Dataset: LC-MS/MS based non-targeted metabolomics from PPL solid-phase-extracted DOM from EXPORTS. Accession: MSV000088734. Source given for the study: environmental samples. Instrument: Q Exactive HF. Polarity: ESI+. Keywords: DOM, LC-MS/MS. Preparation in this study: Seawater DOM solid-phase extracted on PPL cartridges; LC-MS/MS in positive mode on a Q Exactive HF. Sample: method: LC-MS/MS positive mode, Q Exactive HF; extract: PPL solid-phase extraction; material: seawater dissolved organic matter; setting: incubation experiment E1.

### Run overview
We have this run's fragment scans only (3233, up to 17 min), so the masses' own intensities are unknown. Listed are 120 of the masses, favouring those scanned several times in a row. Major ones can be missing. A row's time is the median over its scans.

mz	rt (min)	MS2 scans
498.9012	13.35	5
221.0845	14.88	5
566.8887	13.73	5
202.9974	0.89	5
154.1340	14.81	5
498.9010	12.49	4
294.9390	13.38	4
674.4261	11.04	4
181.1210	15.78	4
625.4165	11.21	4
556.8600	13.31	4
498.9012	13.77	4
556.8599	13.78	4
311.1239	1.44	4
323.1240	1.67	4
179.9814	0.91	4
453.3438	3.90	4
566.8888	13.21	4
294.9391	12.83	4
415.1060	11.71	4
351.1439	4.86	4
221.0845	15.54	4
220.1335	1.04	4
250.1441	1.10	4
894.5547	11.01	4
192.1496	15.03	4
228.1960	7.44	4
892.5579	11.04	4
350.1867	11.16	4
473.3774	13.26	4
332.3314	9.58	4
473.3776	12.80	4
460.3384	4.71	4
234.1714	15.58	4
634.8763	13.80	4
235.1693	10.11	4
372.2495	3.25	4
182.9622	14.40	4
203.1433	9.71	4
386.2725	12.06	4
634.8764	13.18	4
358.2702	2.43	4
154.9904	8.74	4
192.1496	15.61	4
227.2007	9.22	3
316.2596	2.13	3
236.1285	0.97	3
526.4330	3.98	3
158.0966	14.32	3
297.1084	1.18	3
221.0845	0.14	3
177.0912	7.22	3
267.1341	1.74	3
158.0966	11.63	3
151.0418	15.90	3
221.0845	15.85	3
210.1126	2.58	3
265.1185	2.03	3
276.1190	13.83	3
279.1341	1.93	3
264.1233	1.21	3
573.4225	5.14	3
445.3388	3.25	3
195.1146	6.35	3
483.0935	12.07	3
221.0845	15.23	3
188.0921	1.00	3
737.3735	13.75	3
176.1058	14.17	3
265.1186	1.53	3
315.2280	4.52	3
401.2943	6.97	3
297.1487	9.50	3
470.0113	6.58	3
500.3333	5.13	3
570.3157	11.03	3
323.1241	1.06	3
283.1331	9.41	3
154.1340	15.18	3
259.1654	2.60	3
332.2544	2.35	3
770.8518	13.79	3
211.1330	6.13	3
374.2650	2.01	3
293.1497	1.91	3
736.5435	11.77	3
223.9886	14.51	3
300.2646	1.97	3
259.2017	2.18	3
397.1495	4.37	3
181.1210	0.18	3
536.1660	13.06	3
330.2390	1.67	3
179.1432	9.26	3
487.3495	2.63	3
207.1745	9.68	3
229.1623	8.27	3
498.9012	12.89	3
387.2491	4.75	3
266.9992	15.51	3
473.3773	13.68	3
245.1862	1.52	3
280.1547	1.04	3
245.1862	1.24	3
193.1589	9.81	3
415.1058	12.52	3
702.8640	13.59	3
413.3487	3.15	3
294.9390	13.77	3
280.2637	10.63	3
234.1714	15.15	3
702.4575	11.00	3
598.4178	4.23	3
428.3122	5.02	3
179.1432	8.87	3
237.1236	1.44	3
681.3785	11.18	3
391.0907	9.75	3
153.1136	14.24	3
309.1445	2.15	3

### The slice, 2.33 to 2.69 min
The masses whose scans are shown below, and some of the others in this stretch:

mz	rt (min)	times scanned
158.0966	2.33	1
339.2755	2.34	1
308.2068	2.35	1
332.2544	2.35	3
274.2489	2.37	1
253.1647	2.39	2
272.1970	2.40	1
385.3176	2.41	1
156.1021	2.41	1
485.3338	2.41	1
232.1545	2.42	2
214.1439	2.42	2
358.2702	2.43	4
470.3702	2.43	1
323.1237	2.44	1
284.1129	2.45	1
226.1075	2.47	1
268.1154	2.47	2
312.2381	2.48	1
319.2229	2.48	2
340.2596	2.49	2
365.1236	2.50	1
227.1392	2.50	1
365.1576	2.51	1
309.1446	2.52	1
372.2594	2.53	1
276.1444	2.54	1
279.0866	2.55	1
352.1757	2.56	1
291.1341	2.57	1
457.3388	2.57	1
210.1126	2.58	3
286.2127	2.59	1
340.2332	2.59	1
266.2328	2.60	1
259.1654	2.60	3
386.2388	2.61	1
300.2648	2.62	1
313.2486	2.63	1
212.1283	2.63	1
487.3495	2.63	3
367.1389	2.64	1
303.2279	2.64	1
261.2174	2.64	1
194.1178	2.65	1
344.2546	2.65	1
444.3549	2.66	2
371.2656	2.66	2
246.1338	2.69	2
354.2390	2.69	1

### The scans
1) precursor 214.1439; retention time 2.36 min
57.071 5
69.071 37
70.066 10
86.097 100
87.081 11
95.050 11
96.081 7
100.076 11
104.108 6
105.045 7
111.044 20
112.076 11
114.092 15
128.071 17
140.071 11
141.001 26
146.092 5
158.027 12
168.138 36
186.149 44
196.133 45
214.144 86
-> Composition C11H20NO3+; not identified further.
Fragment ions:
57.071 = C4H9+
69.071 = C5H9+
70.066 = C4H8N+
86.097 = C5H12N+
87.081 = C5H11O+
95.050 = C6H7O+
96.081 = C6H10N+
100.076 = C5H10NO+
104.108 = C5H14NO+
111.044 = C6H7O2+
112.076 = C6H10NO+
114.092 = C6H12NO+
128.071 = C6H10NO2+ (C5H10O lost)
140.071 = C7H10NO2+ (C4H10O lost)
168.138 = C10H18NO+ (CH2O2 lost)
186.149 = C10H20NO2+ (CO lost)
196.133 = C11H18NO2+ (H2O lost)
214.144 = precursor

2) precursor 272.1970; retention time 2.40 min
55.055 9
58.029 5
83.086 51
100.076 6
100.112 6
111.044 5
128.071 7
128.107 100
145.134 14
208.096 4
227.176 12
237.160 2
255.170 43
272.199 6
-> Composition C13H26N3O3+; not identified further. Likely class: Carboxylic acids and derivatives.
Fragment ions:
55.055 = C4H7+
58.029 = C2H4NO+
83.086 = C6H11+
100.076 = C5H10NO+
100.112 = C6H14N+
111.044 = C6H7O2+
128.071 = C6H10NO2+
128.107 = C7H14NO+
145.134 = C7H17N2O+
227.176 = C12H23N2O2+ (CH3NO lost)
272.199 = precursor

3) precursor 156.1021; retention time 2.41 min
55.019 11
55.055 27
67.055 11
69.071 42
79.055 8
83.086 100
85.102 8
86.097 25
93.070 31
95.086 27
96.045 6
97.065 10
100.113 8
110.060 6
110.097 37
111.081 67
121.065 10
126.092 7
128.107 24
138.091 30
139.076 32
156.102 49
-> Composition C8H14NO2+; not identified further.
Fragment ions:
55.019 = C3H3O+
55.055 = C4H7+
67.055 = C5H7+ (C3H7NO2 lost)
69.071 = C5H9+ (C3H5NO2 lost)
79.055 = C6H7+ (C2H7NO2 lost)
83.086 = C6H11+ (C2H3NO2 lost)
85.102 = C6H13+ (C2HNO2 lost)
86.097 = C5H12N+ (C3H2O2 lost)
93.070 = C7H9+ (CH5NO2 lost)
95.086 = C7H11+ (CH3NO2 lost)
96.045 = C5H6NO+ (C3H8O lost)
97.065 = C6H9O+ (C2H5NO lost)
100.113 = C6H14N+ (C2O2 lost)
110.060 = C6H8NO+ (C2H6O lost)
110.097 = C7H12N+ (CH2O2 lost)
111.081 = C7H11O+ (CH3NO lost)
121.065 = C8H9O+ (H2O + NH3 lost)
126.092 = C7H12NO+ (CH2O lost)
128.107 = C7H14NO+ (CO lost)
138.091 = C8H12NO+ (H2O lost)
139.076 = C8H11O2+ (NH3 lost)
156.102 = precursor

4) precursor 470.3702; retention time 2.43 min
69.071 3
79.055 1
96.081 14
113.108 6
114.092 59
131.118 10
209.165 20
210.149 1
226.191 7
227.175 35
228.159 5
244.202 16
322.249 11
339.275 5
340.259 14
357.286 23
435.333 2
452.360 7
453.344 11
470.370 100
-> Composition C24H48N5O4+; not identified further.
Fragment ions:
69.071 = C5H9+
96.081 = C6H10N+
113.108 = C6H13N2+
114.092 = C6H12NO+
131.118 = C6H15N2O+
209.165 = C12H21N2O+
226.191 = C12H24N3O+
227.175 = C12H23N2O2+
244.202 = C12H26N3O2+
470.370 = precursor

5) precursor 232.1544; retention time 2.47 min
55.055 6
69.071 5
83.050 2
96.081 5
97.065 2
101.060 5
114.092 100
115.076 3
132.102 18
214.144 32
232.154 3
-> Composition C11H22NO4+; not identified further.
Fragment ions:
55.055 = C4H7+
69.071 = C5H9+
96.081 = C6H10N+
101.060 = C5H9O2+
114.092 = C6H12NO+
132.102 = C6H14NO2+
214.144 = C11H20NO3+ (H2O lost)
232.154 = precursor

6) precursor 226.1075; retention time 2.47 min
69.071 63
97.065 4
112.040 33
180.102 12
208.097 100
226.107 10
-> Tentatively 6-(3-methyl-2,5-dioxopyrrol-1-yl)hexanoic acid, CC1=CC(=O)N(CCCCCC(=O)O)C1=O (C11H15NO4, [M+H]+).
Ranked candidates for C11H15NO4 [M+H]+:
6-(3-methyl-2,5-dioxopyrrol-1-yl)hexanoic acid, CC1=CC(=O)N(CCCCCC(=O)O)C1=O (0.52)
5-(3-methyl-2,5-dioxopyrrol-1-yl)hexanoic acid, CC1=CC(=O)N(C(C)CCCC(=O)O)C1=O (0.04)
something else (0.44)
Fragment ions:
69.071 = C5H9+
97.065 = C6H9O+
112.040 = C5H6NO2+
180.102 = C10H14NO2+ (CH2O2 lost)
208.097 = C11H14NO3+ (H2O lost)
226.107 = precursor

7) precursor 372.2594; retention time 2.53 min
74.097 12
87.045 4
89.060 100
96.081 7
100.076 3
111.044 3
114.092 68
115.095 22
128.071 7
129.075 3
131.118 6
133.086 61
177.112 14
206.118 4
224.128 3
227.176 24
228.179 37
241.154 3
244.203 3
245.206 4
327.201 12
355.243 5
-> Composition C16H38NO8+; not identified further. This scan alone may not settle the call.
Fragment ions:
89.060 = C4H9O2+
133.086 = C6H13O3+
177.112 = C8H17O4+

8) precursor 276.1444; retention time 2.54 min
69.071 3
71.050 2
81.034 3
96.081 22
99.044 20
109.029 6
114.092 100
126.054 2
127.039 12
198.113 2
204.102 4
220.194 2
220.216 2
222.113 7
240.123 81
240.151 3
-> Ion C12H22NO6+, likely [M+H]+ of C12H21NO6; structure open.
Fragment ions:
96.081 = C6H10N+
99.044 = C5H7O2+
109.029 = C6H5O2+
114.092 = C6H12NO+
127.039 = C6H7O3+
204.102 = C12H14NO2+
222.113 = C12H16NO3+ (3 H2O lost)
240.123 = C12H18NO4+ (2 H2O lost)

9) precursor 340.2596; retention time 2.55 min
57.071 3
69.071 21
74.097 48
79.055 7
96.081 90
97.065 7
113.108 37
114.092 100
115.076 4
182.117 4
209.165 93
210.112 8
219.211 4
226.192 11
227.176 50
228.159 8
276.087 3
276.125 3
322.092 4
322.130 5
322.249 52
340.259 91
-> [M+H]+ of C18H33N3O3, probably O=C1CCCCCNC(=O)CCCCCNC(=O)CCCCCN1.
Ranked candidates for C18H33N3O3 [M+H]+:
O=C1CCCCCNC(=O)CCCCCNC(=O)CCCCCN1 (0.74)
something else (0.26)
Fragment ions:
69.071 = C5H9+
74.097 = C4H12N+
79.055 = C6H7+
96.081 = C6H10N+
97.065 = C6H9O+
113.108 = C6H13N2+
114.092 = C6H12NO+
209.165 = C12H21N2O+
210.112 = C11H16NO3+
226.192 = C12H24N3O+
227.176 = C12H23N2O2+
228.159 = C12H22NO3+
340.259 = precursor

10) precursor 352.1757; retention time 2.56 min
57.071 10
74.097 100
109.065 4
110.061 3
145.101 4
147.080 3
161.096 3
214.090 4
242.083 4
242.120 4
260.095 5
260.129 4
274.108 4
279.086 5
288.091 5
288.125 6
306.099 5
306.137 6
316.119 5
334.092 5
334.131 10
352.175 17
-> Candidate ion formulas, none certain: C18H26NO6+ 0.66. If C18H26NO6+: peaks explained: 288.125 C16H18NO4+, 260.129 C15H18NO3+, 57.071 C4H9+. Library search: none.

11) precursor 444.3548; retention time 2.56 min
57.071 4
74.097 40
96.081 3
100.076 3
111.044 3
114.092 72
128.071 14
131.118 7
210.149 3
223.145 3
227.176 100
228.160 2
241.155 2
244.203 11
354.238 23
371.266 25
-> By mass alone: 131.118 C6H15N2O+, 128.071 C6H10NO2+, 114.092 C6H12NO+, 74.097 C4H12N+. No formula scored well. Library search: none.

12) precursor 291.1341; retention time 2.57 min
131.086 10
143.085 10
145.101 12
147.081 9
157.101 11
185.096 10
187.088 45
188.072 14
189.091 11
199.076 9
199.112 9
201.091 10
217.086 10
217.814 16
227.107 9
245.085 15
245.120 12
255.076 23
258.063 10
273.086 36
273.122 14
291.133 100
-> By mass alone: 147.081 C10H11O+, 131.086 C10H11+. No formula scored well. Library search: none.

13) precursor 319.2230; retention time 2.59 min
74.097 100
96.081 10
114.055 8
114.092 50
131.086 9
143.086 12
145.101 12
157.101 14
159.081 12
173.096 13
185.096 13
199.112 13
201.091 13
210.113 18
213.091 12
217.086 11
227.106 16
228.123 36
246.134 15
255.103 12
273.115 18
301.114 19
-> Ion C15H31N2O5+, likely [M+NH4]+ of C15H27NO5; structure open.
Fragment ions:
74.097 = C4H12N+
96.081 = C6H10N+
114.055 = C5H8NO2+
114.092 = C6H12NO+
131.086 = C10H11+
143.086 = C11H11+
145.101 = C11H13+
159.081 = C11H11O+
246.134 = C11H20NO5+ (C4H11N lost)

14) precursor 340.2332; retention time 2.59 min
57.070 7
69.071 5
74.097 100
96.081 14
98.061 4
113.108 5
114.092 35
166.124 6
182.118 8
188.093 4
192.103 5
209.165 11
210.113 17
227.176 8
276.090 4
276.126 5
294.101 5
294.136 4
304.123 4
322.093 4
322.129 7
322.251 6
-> Candidate ion formulas, none certain: C15H34NO7+ 0.52. If C15H34NO7+: assigned ions: 182.118 C10H16NO2+, 166.124 C10H16NO+, 69.071 C5H9+, 57.070 C4H9+. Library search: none.

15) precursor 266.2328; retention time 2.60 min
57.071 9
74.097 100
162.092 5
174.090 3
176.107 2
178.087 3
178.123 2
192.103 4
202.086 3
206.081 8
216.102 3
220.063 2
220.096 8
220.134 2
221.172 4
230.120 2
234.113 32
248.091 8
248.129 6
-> Tentative composition C13H32NO4+. This spectrum alone may not be enough to confirm it.
Fragment ions:
57.071 = C4H9+

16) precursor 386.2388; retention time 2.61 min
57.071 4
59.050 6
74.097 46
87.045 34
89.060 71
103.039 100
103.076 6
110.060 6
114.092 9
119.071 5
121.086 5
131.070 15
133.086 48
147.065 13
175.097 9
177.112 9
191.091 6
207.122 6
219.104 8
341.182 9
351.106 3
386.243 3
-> Tentative composition C16H36NO9+.
Fragment ions:
57.071 = C4H9+
59.050 = C3H7O+
87.045 = C4H7O2+
89.060 = C4H9O2+
103.039 = C4H7O3+
103.076 = C5H11O2+
119.071 = C5H11O3+
121.086 = C5H13O3+
131.070 = C6H11O3+
133.086 = C6H13O3+
147.065 = C6H11O4+
175.097 = C8H15O4+
177.112 = C8H17O4+
341.182 = C14H29O9+ (C2H7N lost)
386.243 = precursor

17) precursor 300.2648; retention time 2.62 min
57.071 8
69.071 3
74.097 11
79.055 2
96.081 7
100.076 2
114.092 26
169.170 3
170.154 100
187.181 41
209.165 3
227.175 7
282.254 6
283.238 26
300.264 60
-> Ion C16H34N3O2+, likely [M+H]+ of C16H33N3O2; structure open.
Fragment ions:
57.071 = C4H9+
74.097 = C4H12N+
96.081 = C6H10N+
114.092 = C6H12NO+
170.154 = C10H20NO+
187.181 = C10H23N2O+
227.175 = C12H23N2O2+ (C4H11N lost)
300.264 = precursor

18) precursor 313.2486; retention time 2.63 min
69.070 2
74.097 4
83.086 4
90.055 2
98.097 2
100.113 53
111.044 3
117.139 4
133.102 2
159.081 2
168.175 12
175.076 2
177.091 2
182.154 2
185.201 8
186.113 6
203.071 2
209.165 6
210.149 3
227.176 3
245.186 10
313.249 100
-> Ion C17H33N2O3+, likely [M+H]+ of C17H32N2O3; structure open. Likely class: Fatty Acyls.
Ranked candidates for C17H32N2O3 [M+H]+:
O=C(O)CCCCC(=O)NCCCCCCNC1CCCC1 (in silico) (0.17)
something else (0.83)
Fragment ions:
69.070 = C5H9+
74.097 = C4H12N+
83.086 = C6H11+
90.055 = C3H8NO2+
98.097 = C6H12N+
100.113 = C6H14N+
111.044 = C6H7O2+
117.139 = C6H17N2+
133.102 = C10H13+
159.081 = C11H11O+
168.175 = C11H22N+
182.154 = C11H20NO+
185.201 = C11H25N2+
186.113 = C9H16NO3+
209.165 = C12H21N2O+
210.149 = C12H20NO2+
227.176 = C12H23N2O2+ (C5H10O lost)
245.186 = C12H25N2O3+ (C5H8 lost)
313.249 = precursor

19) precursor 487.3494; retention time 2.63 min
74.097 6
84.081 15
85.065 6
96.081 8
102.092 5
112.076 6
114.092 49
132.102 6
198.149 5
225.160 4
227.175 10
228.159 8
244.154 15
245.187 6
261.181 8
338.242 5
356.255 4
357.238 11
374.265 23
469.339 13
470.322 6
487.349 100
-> Ion C24H47N4O6+, likely [M+H]+ of C24H46N4O6; structure open.
Fragment ions:
74.097 = C4H12N+
84.081 = C5H10N+
85.065 = C5H9O+
96.081 = C6H10N+
102.092 = C5H12NO+
112.076 = C6H10NO+
114.092 = C6H12NO+
132.102 = C6H14NO2+
198.149 = C11H20NO2+
225.160 = C12H21N2O2+
227.175 = C12H23N2O2+
245.187 = C12H25N2O3+
261.181 = C12H25N2O4+
356.255 = C18H34N3O4+
374.265 = C18H36N3O5+
469.339 = C24H45N4O5+ (H2O lost)
487.349 = precursor

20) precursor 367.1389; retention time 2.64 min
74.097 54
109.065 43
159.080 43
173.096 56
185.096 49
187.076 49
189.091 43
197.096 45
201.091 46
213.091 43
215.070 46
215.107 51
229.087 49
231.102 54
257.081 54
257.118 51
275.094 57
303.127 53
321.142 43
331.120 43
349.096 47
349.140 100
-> Tentative composition C18H23O8+.
Fragment ions:
109.065 = C7H9O+
159.080 = C11H11O+
173.096 = C12H13O+
185.096 = C13H13O+
187.076 = C12H11O2+
189.091 = C12H13O2+
201.091 = C13H13O2+
213.091 = C14H13O2+
215.070 = C13H11O3+
215.107 = C14H15O2+
229.087 = C14H13O3+
231.102 = C14H15O3+
257.081 = C15H13O4+
257.118 = C16H17O3+

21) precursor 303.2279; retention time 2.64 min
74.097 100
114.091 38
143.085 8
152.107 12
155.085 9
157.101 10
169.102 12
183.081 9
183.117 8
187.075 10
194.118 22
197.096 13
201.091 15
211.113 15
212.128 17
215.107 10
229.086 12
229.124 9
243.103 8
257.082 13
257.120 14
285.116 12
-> By mass alone: 114.091 C6H12NO+, 74.097 C4H12N+. No formula scored well. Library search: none.

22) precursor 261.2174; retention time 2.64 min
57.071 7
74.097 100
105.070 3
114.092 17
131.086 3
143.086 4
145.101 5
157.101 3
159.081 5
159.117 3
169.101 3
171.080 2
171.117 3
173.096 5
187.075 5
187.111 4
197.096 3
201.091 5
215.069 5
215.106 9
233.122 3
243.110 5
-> By mass alone: 114.092 C6H12NO+, 74.097 C4H12N+, 57.071 C4H9+. Candidate ion formulas, none certain: C13H29N2O3+ 0.35. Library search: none.

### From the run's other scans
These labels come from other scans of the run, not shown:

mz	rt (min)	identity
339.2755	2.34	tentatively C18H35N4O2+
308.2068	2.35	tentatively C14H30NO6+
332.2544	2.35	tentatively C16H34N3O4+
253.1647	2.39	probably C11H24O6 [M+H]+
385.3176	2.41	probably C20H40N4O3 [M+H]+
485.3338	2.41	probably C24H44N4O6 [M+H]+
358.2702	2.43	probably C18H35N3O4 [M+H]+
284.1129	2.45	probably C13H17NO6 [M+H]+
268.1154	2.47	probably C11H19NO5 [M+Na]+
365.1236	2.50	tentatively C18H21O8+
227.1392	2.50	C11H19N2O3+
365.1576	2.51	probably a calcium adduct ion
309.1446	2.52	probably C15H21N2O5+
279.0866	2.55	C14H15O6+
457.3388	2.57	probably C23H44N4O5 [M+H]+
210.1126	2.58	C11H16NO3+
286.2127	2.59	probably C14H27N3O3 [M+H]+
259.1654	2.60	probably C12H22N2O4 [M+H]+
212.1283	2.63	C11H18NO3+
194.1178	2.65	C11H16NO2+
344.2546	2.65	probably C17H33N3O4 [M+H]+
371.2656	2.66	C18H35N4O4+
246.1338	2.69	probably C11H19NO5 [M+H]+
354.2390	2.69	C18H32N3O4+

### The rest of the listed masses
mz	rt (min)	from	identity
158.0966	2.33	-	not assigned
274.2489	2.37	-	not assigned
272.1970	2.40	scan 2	C13H26N3O3+
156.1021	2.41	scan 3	C8H14NO2+
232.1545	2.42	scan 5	C11H22NO4+
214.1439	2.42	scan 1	C11H20NO3+
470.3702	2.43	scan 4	C24H48N5O4+
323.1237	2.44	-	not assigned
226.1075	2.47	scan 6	tentatively 6-(3-methyl-2,5-dioxopyrrol-1-yl)hexanoic acid, C11H15NO4 [M+H]+
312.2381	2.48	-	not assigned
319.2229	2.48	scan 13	probably C15H27NO5 [M+NH4]+
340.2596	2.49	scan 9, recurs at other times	likely O=C1CCCCCNC(=O)CCCCCNC(=O)CCCCCN1, C18H33N3O3 [M+H]+, usually a lab contaminant (perhaps background, or a peak's tail)
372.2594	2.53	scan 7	probably C16H38NO8+, in a PEG-type series, so probably a contaminant
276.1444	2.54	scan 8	probably C12H21NO6 [M+H]+
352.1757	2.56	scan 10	not assigned
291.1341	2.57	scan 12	not assigned
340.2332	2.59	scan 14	not assigned
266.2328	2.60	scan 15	tentatively C13H32NO4+
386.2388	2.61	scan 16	tentatively C16H36NO9+
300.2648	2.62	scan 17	probably C16H33N3O2 [M+H]+
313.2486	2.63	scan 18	probably C17H32N2O3 [M+H]+
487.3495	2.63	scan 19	probably C24H46N4O6 [M+H]+
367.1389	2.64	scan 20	tentatively C18H23O8+
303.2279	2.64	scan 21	not assigned
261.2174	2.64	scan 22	not assigned
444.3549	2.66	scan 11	not assigned